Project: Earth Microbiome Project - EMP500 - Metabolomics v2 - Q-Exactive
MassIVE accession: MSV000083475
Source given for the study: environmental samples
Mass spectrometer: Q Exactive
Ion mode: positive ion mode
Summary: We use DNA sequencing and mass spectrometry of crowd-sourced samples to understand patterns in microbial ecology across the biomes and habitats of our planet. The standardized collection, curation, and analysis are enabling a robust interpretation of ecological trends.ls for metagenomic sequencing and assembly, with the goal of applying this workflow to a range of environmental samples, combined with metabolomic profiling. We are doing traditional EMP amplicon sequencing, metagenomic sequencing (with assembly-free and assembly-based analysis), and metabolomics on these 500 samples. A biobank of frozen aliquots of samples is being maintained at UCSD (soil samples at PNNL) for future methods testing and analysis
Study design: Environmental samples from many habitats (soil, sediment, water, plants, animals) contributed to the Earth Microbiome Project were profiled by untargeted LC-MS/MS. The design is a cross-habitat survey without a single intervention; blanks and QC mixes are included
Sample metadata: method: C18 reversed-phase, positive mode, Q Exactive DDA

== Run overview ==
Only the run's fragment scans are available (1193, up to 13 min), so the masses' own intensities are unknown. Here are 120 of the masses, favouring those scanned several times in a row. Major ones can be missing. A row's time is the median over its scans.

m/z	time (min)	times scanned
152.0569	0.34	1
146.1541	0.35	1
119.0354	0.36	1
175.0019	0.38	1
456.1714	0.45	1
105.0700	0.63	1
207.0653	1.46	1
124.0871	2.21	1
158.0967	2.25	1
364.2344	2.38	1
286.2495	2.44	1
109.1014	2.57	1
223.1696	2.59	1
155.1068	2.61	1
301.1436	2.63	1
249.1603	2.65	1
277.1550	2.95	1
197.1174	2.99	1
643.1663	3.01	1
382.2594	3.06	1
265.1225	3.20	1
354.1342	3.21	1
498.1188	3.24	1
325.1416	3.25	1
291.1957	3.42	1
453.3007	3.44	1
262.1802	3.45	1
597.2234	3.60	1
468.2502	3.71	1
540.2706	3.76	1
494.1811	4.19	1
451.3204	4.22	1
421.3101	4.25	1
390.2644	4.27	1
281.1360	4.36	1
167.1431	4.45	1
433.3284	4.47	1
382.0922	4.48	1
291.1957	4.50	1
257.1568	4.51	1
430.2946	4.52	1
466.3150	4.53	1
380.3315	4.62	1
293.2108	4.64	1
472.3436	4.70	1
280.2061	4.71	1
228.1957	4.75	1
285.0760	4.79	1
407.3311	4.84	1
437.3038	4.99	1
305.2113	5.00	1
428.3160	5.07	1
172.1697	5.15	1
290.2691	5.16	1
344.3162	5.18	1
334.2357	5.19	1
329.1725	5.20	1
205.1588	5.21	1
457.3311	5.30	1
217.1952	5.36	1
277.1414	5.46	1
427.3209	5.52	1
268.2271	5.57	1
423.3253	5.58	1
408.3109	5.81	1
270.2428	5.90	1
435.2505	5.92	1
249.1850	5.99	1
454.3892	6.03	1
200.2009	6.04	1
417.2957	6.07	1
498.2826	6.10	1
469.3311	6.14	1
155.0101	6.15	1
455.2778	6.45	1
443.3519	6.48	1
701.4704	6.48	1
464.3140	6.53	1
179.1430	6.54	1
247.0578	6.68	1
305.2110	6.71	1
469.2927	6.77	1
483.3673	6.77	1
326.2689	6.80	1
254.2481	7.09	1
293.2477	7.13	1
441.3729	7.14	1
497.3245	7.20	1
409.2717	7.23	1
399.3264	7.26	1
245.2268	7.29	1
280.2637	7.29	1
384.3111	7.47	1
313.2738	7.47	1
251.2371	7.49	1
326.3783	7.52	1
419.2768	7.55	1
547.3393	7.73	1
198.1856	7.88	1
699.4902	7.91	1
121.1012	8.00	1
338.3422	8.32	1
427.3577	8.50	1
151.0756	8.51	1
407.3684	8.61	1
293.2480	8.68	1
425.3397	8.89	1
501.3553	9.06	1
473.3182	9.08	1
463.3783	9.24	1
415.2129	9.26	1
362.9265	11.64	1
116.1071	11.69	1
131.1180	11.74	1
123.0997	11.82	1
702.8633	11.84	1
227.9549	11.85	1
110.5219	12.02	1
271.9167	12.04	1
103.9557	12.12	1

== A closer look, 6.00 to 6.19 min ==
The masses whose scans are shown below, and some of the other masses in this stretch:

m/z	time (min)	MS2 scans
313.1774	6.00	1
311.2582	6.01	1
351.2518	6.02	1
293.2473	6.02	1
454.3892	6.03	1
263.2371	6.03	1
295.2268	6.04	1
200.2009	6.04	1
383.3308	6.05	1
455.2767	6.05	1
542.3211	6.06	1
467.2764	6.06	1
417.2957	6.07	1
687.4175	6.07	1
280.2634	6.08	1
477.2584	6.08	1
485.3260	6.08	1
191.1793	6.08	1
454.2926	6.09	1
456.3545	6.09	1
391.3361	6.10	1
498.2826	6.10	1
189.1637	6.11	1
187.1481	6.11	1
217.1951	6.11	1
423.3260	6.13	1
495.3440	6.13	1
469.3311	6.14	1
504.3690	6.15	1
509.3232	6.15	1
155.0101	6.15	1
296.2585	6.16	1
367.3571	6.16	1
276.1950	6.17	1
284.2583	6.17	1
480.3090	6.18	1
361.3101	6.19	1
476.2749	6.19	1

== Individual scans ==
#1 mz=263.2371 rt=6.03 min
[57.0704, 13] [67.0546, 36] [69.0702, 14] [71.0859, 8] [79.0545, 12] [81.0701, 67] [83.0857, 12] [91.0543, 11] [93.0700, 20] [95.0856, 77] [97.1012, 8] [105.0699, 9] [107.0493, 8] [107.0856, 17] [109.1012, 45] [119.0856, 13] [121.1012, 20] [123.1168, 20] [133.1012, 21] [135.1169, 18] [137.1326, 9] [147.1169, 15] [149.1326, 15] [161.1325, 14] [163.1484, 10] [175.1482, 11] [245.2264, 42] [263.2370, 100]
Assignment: Ion formula C18H31O+; adduct and structure open. Estimated probability 1.00. Class: Fatty Acyls.
Peak formulas, by exact mass: 57.0704 C4H9+; 67.0546 C5H7+; 69.0702 C5H9+; 71.0859 C5H11+; 79.0545 C6H7+; 81.0701 C6H9+; 83.0857 C6H11+; 91.0543 C7H7+; 93.0700 C7H9+; 95.0856 C7H11+; 97.1012 C7H13+; 105.0699 C8H9+; 107.0493 C7H7O+; 107.0856 C8H11+; 109.1012 C8H13+; 119.0856 C9H11+; 123.1168 C9H15+; 137.1326 C10H17+; 147.1169 C11H15+; 149.1326 C11H17+; 161.1325 C12H17+; 163.1484 C12H19+; 175.1482 C13H19+ (C5H12O lost); 245.2264 C18H29+ (H2O lost); 263.2370 C18H31O+ (precursor)

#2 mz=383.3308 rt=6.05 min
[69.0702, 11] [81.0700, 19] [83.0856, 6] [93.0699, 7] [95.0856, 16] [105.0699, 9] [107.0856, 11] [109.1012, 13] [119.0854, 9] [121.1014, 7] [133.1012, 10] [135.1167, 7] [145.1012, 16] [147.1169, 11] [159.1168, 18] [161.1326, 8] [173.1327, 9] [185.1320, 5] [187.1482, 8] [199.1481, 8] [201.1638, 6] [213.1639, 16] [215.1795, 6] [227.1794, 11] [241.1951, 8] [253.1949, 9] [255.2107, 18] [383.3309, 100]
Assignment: Ion formula C27H43O+; adduct and structure open. Estimated probability 1.00. Class: Steroids and steroid derivatives.
Peak formulas, by exact mass: 69.0702 C5H9+; 81.0700 C6H9+; 83.0856 C6H11+; 93.0699 C7H9+; 95.0856 C7H11+; 105.0699 C8H9+; 107.0856 C8H11+; 109.1012 C8H13+; 119.0854 C9H11+; 145.1012 C11H13+; 147.1169 C11H15+; 159.1168 C12H15+; 161.1326 C12H17+; 173.1327 C13H17+; 185.1320 C14H17+; 187.1482 C14H19+; 199.1481 C15H19+; 201.1638 C15H21+; 213.1639 C16H21+; 215.1795 C16H23+; 227.1794 C17H23+; 241.1951 C18H25+; 253.1949 C19H25+; 255.2107 C19H27+; 383.3309 C27H43O+ (precursor)

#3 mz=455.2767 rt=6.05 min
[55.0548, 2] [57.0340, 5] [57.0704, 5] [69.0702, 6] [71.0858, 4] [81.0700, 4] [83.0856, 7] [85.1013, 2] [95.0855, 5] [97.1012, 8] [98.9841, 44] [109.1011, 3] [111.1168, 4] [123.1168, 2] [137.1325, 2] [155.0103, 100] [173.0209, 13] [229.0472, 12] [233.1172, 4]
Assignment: A weak lead: LPG O-15:1, C21H43O8P, [M+H]+. Estimated probability 0.51.
Peak formulas, by exact mass: 57.0340 C3H5O+; 57.0704 C4H9+; 69.0702 C5H9+; 71.0858 C5H11+; 83.0856 C6H11+; 95.0855 C7H11+; 97.1012 C7H13+; 98.9841 H4O4P+; 155.0103 C3H8O5P+; 173.0209 C3H10O6P+; 229.0472 C6H14O7P+; 233.1172 C14H17O3+

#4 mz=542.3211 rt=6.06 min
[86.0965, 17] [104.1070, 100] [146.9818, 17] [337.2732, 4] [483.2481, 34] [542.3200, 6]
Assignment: Ion C26H50NNaO7P+, likely [M+Na]+ of C26H50NO7P; structure open. Estimated probability 0.99. Class: Glycerophospholipids.
Peak formulas, by exact mass: 86.0965 C5H12N+; 104.1070 C5H14NO+; 146.9818 C2H5NaO4P+; 337.2732 C21H37O3+; 483.2481 C23H41NaO7P+ (C3H9N lost); 542.3200 C26H50NNaO7P+ (precursor)

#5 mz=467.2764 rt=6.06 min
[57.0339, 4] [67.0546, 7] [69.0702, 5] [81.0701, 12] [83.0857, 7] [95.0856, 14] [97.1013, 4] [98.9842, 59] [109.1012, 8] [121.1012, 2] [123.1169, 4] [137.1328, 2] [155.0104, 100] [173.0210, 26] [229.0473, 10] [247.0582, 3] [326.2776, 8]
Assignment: Ion C22H44O8P+, likely [M+H]+ of C22H43O8P; structure open. Estimated probability 0.93. Class: Glycerophospholipids.
Peak formulas, by exact mass: 67.0546 C5H7+; 69.0702 C5H9+; 81.0701 C6H9+; 83.0857 C6H11+; 95.0856 C7H11+; 98.9842 H4O4P+; 109.1012 C8H13+; 155.0104 C3H8O5P+; 173.0210 C3H10O6P+; 229.0473 C6H14O7P+

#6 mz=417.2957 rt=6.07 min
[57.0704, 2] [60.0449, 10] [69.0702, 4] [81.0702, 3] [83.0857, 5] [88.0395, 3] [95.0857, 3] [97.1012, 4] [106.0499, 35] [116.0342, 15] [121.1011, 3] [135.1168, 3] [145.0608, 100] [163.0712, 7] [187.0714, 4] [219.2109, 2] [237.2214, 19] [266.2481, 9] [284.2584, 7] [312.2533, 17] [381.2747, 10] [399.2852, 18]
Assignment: Ion C21H41N2O6+, likely [M+H]+ of C21H40N2O6; structure open. Estimated probability 1.00. Class: Carboxylic acids and derivatives.
Ranked candidates for C21H40N2O6 [M+H]+: CCCCCCCCCCCCCC(O)CC(=O)NCC(=O)NC(CO)C(=O)O (in silico) 0.15; CC(C)CCCCCCCCCCC(O)CC(=O)NCC(=O)NC(CO)C(=O)O (in silico) 0.06; something else 0.79
Peak formulas, by exact mass: 60.0449 C2H6NO+; 83.0857 C6H11+; 97.1012 C7H13+; 106.0499 C3H8NO3+; 116.0342 C4H6NO3+; 145.0608 C5H9N2O3+; 163.0712 C5H11N2O4+; 237.2214 C16H29O+; 266.2481 C17H32NO+; 284.2584 C17H34NO2+; 312.2533 C18H34NO3+; 381.2747 C21H37N2O4+ (2 H2O lost); 399.2852 C21H39N2O5+ (H2O lost)

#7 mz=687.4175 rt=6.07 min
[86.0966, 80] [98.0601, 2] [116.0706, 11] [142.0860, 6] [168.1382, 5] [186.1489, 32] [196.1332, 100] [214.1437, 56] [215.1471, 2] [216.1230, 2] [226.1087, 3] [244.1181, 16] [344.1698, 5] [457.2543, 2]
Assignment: Ion C33H59N4O11+, likely [M+NH4]+ of C33H55N3O11; structure open. Estimated probability 0.94. Class: Peptidomimetics.
Ranked candidates for C33H55N3O11 [M+NH4]+: CC(C)C1OC(=O)C(C(C)C)N(C)C(=O)C(C(C)C)OC(=O)C(C(C)C(=O)O)N(C)C(=O)C(C(C)C)OC(=O)C(C(C)C)N(C)C1=O (in silico) 0.20; CC(C)C1OC(=O)C(C(C)C)N(C)C(=O)C(C(C)C)OC(=O)C(C(C)C)N(C)C(=O)C(C(C)C(=O)O)OC(=O)C(C(C)C)N(C)C1=O (in silico) 0.03; something else 0.77
Peak formulas, by exact mass: 86.0966 C5H12N+; 116.0706 C5H10NO2+; 142.0860 C7H12NO2+; 168.1382 C10H18NO+; 186.1489 C10H20NO2+; 196.1332 C11H18NO2+; 214.1437 C11H20NO3+; 244.1181 C11H18NO5+; 344.1698 C16H26NO7+

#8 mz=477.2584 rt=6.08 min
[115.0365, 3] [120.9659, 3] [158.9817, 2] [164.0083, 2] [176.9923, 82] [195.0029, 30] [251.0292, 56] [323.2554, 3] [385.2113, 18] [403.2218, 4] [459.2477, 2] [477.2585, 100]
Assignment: Appears at about the same time as scan 3, and together they fit one molecule, C21H43O8P, as [M+H]+ there and [M+Na]+ here. A weak lead: LPG O-15:1, C21H43O8P, [M+Na]+. Estimated probability 0.60.
Peak formulas, by exact mass: 176.9923 C3H7NaO5P+; 195.0029 C3H9NaO6P+; 251.0292 C6H13NaO7P+; 385.2113 C18H35NaO5P+ (C3H8O3 lost); 403.2218 C18H37NaO6P+ (C3H6O2 lost); 477.2585 C21H43NaO8P+ (precursor)

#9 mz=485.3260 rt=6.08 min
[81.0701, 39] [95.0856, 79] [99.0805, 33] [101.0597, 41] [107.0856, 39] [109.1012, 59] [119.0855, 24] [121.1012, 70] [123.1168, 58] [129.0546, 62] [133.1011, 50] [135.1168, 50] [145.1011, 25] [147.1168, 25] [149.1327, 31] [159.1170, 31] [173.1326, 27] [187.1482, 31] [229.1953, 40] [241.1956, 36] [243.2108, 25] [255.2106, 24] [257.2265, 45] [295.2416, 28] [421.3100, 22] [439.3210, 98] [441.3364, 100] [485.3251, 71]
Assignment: Ion formula C30H45O5+; adduct and structure open. Estimated probability 1.00.
Peak formulas, by exact mass: 81.0701 C6H9+; 95.0856 C7H11+; 99.0805 C6H11O+; 101.0597 C5H9O2+; 107.0856 C8H11+; 109.1012 C8H13+; 119.0855 C9H11+; 123.1168 C9H15+; 129.0546 C6H9O3+; 145.1011 C11H13+; 147.1168 C11H15+; 149.1327 C11H17+; 159.1170 C12H15+; 173.1326 C13H17+; 187.1482 C14H19+; 229.1953 C17H25+; 241.1956 C18H25+; 243.2108 C18H27+; 255.2106 C19H27+; 257.2265 C19H29+; 295.2416 C22H31+; 421.3100 C29H41O2+ (CH2O2 + H2O lost); 439.3210 C29H43O3+ (CH2O2 lost); 441.3364 C29H45O3+ (CO2 lost); 485.3251 C30H45O5+ (precursor)

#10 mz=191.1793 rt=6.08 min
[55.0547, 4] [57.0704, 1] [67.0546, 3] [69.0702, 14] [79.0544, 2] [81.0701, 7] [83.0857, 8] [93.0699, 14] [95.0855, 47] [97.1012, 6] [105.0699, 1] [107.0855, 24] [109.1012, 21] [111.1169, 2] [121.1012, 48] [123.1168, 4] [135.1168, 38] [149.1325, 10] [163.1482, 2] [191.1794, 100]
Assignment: Ion formula C14H23+; adduct and structure open. Estimated probability 1.00.
Peak formulas, by exact mass: 55.0547 C4H7+; 67.0546 C5H7+; 69.0702 C5H9+; 79.0544 C6H7+; 81.0701 C6H9+; 83.0857 C6H11+; 93.0699 C7H9+ (C7H14 lost); 95.0855 C7H11+ (C7H12 lost); 97.1012 C7H13+ (C7H10 lost); 107.0855 C8H11+ (C6H12 lost); 109.1012 C8H13+ (C6H10 lost); 123.1168 C9H15+ (C5H8 lost); 149.1325 C11H17+ (C3H6 lost); 163.1482 C12H19+ (C2H4 lost); 191.1794 C14H23+ (precursor)

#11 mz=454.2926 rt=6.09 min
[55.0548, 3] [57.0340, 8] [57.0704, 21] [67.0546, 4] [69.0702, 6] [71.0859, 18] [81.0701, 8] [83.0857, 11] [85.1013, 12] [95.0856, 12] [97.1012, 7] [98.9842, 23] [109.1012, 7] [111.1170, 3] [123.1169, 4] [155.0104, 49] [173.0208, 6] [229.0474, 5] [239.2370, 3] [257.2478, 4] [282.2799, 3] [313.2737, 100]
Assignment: Level 3: LPE 16:0 | C21H44NO7P | [M+H]+.
Peak formulas, by exact mass: 57.0340 C3H5O+; 57.0704 C4H9+; 69.0702 C5H9+; 71.0859 C5H11+; 81.0701 C6H9+; 83.0857 C6H11+; 85.1013 C6H13+; 95.0856 C7H11+; 97.1012 C7H13+; 98.9842 H4O4P+; 109.1012 C8H13+; 155.0104 C3H8O5P+; 173.0208 C3H10O6P+; 229.0474 C6H14O7P+; 257.2478 C16H33O2+; 313.2737 C19H37O3+

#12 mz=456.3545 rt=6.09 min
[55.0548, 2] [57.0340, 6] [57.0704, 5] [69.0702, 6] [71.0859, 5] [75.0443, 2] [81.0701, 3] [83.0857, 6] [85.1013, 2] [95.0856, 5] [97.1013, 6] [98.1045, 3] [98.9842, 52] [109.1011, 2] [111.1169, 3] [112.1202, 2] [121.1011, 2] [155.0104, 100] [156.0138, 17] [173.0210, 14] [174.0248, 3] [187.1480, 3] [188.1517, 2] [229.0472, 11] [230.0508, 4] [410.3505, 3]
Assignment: Fragments with one fitting formula: 97.1013 C7H13+, 83.0857 C6H11+, 69.0702 C5H9+, 57.0704 C4H9+, 57.0340 C3H5O+. No formula scored well. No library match.

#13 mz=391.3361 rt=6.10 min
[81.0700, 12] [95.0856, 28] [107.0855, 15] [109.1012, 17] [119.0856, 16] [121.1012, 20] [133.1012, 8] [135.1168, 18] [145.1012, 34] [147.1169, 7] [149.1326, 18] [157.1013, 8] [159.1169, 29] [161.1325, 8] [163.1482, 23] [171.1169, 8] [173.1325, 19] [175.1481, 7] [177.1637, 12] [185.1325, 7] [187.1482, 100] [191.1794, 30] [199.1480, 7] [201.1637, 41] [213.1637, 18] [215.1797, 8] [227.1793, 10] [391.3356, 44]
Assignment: Ion formula probably C29H43+. Estimated probability 0.74.
Peak formulas, by exact mass: 81.0700 C6H9+; 95.0856 C7H11+; 107.0855 C8H11+; 109.1012 C8H13+; 119.0856 C9H11+; 145.1012 C11H13+; 147.1169 C11H15+; 149.1326 C11H17+; 157.1013 C12H13+; 159.1169 C12H15+; 161.1325 C12H17+; 163.1482 C12H19+; 171.1169 C13H15+; 173.1325 C13H17+; 175.1481 C13H19+; 177.1637 C13H21+; 185.1325 C14H17+; 187.1482 C14H19+; 191.1794 C14H23+; 199.1480 C15H19+; 201.1637 C15H21+; 213.1637 C16H21+; 215.1797 C16H23+; 227.1793 C17H23+; 391.3356 C29H43+ (precursor)

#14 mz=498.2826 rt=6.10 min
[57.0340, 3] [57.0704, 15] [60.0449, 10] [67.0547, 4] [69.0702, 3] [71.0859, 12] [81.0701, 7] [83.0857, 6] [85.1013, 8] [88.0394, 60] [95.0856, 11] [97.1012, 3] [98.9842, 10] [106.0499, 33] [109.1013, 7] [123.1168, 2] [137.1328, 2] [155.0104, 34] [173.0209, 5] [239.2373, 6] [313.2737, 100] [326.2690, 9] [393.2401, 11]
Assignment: A weak lead: LPS 16:0, C22H44NO9P, [M+H]+. Estimated probability 0.61.
Peak formulas, by exact mass: 57.0704 C4H9+; 60.0449 C2H6NO+; 71.0859 C5H11+; 81.0701 C6H9+; 83.0857 C6H11+; 85.1013 C6H13+; 88.0394 C3H6NO2+; 95.0856 C7H11+; 98.9842 H4O4P+; 106.0499 C3H8NO3+; 109.1013 C8H13+; 155.0104 C3H8O5P+; 173.0209 C3H10O6P+; 239.2373 C16H31O+; 313.2737 C19H37O3+; 326.2690 C19H36NO3+; 393.2401 C19H38O6P+

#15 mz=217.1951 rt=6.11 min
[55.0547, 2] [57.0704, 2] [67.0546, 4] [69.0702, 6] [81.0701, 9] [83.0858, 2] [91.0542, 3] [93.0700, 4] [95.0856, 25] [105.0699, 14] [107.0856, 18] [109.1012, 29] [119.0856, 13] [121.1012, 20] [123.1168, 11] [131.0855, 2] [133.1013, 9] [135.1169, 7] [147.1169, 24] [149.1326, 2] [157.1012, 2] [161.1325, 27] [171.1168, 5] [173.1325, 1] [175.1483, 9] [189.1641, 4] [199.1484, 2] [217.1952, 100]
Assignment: Ion formula C16H25+; adduct and structure open. Estimated probability 1.00.
Peak formulas, by exact mass: 55.0547 C4H7+; 57.0704 C4H9+; 67.0546 C5H7+; 69.0702 C5H9+; 81.0701 C6H9+; 83.0858 C6H11+; 91.0542 C7H7+; 93.0700 C7H9+; 95.0856 C7H11+; 105.0699 C8H9+; 107.0856 C8H11+; 109.1012 C8H13+; 119.0856 C9H11+ (C7H14 lost); 123.1168 C9H15+ (C7H10 lost); 131.0855 C10H11+ (C6H14 lost); 147.1169 C11H15+ (C5H10 lost); 149.1326 C11H17+ (C5H8 lost); 161.1325 C12H17+ (C4H8 lost); 173.1325 C13H17+ (C3H8 lost); 175.1483 C13H19+ (C3H6 lost); 189.1641 C14H21+ (C2H4 lost); 217.1952 C16H25+ (precursor)

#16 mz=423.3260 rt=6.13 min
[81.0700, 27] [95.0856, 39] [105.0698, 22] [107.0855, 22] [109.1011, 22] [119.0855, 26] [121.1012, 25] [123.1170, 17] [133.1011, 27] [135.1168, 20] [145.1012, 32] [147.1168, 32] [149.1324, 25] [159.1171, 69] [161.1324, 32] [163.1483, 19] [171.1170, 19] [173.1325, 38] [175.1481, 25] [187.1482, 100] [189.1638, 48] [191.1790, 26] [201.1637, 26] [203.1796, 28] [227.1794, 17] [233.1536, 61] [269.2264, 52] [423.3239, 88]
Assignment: Ion formula C29H43O2+; adduct and structure open. Estimated probability 1.00.
Peak formulas, by exact mass: 81.0700 C6H9+; 95.0856 C7H11+; 105.0698 C8H9+; 107.0855 C8H11+; 109.1011 C8H13+; 119.0855 C9H11+; 123.1170 C9H15+; 145.1012 C11H13+; 147.1168 C11H15+; 149.1324 C11H17+; 159.1171 C12H15+; 161.1324 C12H17+; 163.1483 C12H19+; 171.1170 C13H15+; 173.1325 C13H17+; 175.1481 C13H19+; 187.1482 C14H19+; 189.1638 C14H21+; 191.1790 C14H23+; 201.1637 C15H21+; 203.1796 C15H23+; 227.1794 C17H23+; 233.1536 C15H21O2+; 269.2264 C20H29+; 423.3239 C29H43O2+ (precursor)

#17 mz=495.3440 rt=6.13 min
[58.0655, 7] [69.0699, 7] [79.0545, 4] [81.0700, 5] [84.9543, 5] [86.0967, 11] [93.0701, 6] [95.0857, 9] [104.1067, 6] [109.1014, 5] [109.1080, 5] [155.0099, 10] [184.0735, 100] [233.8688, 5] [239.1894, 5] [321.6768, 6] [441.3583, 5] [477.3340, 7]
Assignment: Fragments with one fitting formula: 109.1014 C8H13+, 104.1067 C5H14NO+, 95.0857 C7H11+, 93.0701 C7H9+, 86.0967 C5H12N+, 69.0699 C5H9+, 58.0655 C3H8N+. No formula scored well. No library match.

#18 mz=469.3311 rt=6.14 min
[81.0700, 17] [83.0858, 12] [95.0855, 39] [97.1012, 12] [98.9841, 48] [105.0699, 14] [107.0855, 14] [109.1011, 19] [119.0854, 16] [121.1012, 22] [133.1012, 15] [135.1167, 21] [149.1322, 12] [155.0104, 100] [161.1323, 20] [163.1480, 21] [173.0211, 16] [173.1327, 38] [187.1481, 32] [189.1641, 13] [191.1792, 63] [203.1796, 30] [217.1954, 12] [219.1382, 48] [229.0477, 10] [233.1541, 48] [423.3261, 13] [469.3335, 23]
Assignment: Ion formula C30H45O4+; adduct and structure open. Estimated probability 0.98. Class: Prenol lipids. This scan alone may not settle the call.
Peak formulas, by exact mass: 81.0700 C6H9+; 83.0858 C6H11+; 95.0855 C7H11+; 97.1012 C7H13+; 105.0699 C8H9+; 107.0855 C8H11+; 109.1011 C8H13+; 119.0854 C9H11+; 149.1322 C11H17+; 161.1323 C12H17+; 163.1480 C12H19+; 173.1327 C13H17+; 187.1481 C14H19+; 189.1641 C14H21+; 191.1792 C14H23+; 203.1796 C15H23+; 217.1954 C16H25+; 219.1382 C14H19O2+; 233.1541 C15H21O2+; 423.3261 C29H43O2+ (CH2O2 lost); 469.3335 C30H45O4+ (precursor)

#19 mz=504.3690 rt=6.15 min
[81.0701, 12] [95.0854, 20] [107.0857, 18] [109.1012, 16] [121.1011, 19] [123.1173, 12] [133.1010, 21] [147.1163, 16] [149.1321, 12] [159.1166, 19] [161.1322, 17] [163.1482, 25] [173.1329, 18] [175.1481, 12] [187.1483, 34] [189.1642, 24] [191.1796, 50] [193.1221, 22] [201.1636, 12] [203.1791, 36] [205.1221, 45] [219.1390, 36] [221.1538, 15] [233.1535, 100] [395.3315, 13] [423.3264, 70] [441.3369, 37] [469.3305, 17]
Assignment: Ion formula C30H50NO5+; adduct and structure open. Estimated probability 0.99. Class: Prenol lipids.
Peak formulas, by exact mass: 81.0701 C6H9+; 95.0854 C7H11+; 107.0857 C8H11+; 109.1012 C8H13+; 123.1173 C9H15+; 147.1163 C11H15+; 149.1321 C11H17+; 159.1166 C12H15+; 161.1322 C12H17+; 163.1482 C12H19+; 173.1329 C13H17+; 175.1481 C13H19+; 187.1483 C14H19+; 189.1642 C14H21+; 191.1796 C14H23+; 193.1221 C12H17O2+; 201.1636 C15H21+; 203.1791 C15H23+; 205.1221 C13H17O2+; 219.1390 C14H19O2+; 221.1538 C14H21O2+; 233.1535 C15H21O2+; 395.3315 C28H43O+; 423.3264 C29H43O2+; 441.3369 C29H45O3+ (CH5NO2 lost); 469.3305 C30H45O4+ (H2O + NH3 lost)

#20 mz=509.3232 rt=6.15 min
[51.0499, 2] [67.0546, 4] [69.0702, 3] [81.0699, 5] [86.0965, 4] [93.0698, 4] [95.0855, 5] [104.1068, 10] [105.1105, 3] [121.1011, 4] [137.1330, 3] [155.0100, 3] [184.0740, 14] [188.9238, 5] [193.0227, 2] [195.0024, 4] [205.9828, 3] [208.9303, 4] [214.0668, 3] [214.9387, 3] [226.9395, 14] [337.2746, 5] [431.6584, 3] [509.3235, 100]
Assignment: Fragments with one fitting formula: 137.1330 C10H17+, 104.1068 C5H14NO+, 95.0855 C7H11+, 93.0698 C7H9+, 86.0965 C5H12N+, 81.0699 C6H9+, 69.0702 C5H9+, 67.0546 C5H7+. Often a marker: 104.1068 (choline); isomers are possible. No formula scored well. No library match.

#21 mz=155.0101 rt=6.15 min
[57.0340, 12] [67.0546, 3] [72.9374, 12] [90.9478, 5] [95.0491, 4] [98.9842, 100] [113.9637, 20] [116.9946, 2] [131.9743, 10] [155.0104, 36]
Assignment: Ion formula C3H8O5P+; adduct and structure open. Estimated probability 0.93.
Peak formulas, by exact mass: 57.0340 C3H5O+ (H3PO4 lost); 98.9842 H4O4P+ (C3H4O lost); 155.0104 C3H8O5P+ (precursor)

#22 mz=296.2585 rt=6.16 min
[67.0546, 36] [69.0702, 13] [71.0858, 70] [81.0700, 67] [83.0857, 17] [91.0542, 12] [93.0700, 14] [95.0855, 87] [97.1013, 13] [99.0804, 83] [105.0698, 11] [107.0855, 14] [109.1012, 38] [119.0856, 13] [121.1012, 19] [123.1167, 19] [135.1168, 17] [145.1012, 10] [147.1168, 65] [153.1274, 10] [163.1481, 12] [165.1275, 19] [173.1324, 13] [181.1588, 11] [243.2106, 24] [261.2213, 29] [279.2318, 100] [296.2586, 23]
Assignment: Ion formula C18H34NO2+; adduct and structure open. Estimated probability 0.99.
Peak formulas, by exact mass: 67.0546 C5H7+; 69.0702 C5H9+; 71.0858 C5H11+; 81.0700 C6H9+; 83.0857 C6H11+; 91.0542 C7H7+; 93.0700 C7H9+; 95.0855 C7H11+; 97.1013 C7H13+; 99.0804 C6H11O+; 105.0698 C8H9+; 107.0855 C8H11+; 109.1012 C8H13+; 119.0856 C9H11+; 123.1167 C9H15+; 145.1012 C11H13+; 147.1168 C11H15+; 153.1274 C10H17O+; 163.1481 C12H19+; 165.1275 C11H17O+; 181.1588 C12H21O+; 243.2106 C18H27+ (2 H2O + NH3 lost); 261.2213 C18H29O+ (H2O + NH3 lost); 279.2318 C18H31O2+ (NH3 lost); 296.2586 C18H34NO2+ (precursor)

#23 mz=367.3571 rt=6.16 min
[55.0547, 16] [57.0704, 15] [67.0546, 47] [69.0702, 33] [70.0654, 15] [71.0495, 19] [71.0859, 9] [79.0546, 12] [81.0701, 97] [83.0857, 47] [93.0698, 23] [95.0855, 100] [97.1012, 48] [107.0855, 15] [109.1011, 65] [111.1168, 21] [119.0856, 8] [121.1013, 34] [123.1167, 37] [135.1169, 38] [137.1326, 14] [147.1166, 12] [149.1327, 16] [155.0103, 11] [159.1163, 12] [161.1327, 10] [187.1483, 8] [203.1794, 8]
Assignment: C24H47O2+ fits the precursor's mass; [M+H]+ of C24H46O2. Structure not assigned.
Peak formulas, by exact mass: 55.0547 C4H7+; 57.0704 C4H9+; 67.0546 C5H7+; 69.0702 C5H9+; 71.0495 C4H7O+; 71.0859 C5H11+; 79.0546 C6H7+; 81.0701 C6H9+; 83.0857 C6H11+; 93.0698 C7H9+; 95.0855 C7H11+; 97.1012 C7H13+; 107.0855 C8H11+; 109.1011 C8H13+; 111.1168 C8H15+; 119.0856 C9H11+; 123.1167 C9H15+; 137.1326 C10H17+; 147.1166 C11H15+; 149.1327 C11H17+; 161.1327 C12H17+

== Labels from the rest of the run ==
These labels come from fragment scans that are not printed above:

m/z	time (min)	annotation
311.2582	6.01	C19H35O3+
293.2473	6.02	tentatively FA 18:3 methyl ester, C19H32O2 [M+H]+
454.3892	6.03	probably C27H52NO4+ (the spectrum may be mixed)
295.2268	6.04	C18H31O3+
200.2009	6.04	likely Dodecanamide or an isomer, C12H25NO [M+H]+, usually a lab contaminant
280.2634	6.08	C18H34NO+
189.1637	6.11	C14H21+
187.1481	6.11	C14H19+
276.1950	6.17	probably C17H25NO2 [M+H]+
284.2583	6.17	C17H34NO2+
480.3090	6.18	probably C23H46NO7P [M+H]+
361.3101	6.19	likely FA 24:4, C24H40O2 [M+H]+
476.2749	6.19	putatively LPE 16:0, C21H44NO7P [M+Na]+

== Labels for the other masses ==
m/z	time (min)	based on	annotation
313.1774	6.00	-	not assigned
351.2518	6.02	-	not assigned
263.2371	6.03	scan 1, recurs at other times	C18H31O+ (perhaps background, or a peak's tail)
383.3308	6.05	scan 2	C27H43O+
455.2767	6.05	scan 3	tentatively LPG O-15:1, C21H43O8P [M+H]+
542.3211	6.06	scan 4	probably C26H50NO7P [M+Na]+
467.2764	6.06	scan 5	probably C22H43O8P [M+H]+
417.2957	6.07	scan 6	probably C21H40N2O6 [M+H]+
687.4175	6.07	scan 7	probably C33H55N3O11 [M+NH4]+
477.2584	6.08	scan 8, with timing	probably [M+Na]+ of the molecule that gives 455.2767 (tentatively LPG O-15:1)
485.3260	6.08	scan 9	C30H45O5+
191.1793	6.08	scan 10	C14H23+
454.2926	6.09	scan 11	LPE 16:0, C21H44NO7P [M+H]+
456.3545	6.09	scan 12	not assigned
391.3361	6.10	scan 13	tentatively C29H43+
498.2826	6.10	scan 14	tentatively LPS 16:0, C22H44NO9P [M+H]+
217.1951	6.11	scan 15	C16H25+
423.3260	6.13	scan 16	C29H43O2+
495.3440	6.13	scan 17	not assigned
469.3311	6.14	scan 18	probably C30H45O4+
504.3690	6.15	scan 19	C30H50NO5+
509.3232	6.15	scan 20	not assigned
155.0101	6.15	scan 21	C3H8O5P+
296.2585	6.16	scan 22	C18H34NO2+
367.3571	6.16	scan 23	probably C24H46O2 [M+H]+

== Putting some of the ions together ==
- At 6.05 min, 2 masses probably come from one molecule, tentatively LPG O-15:1 (C21H43O8P): 455.2767 [M+H]+ and 477.2584 [M+Na]+.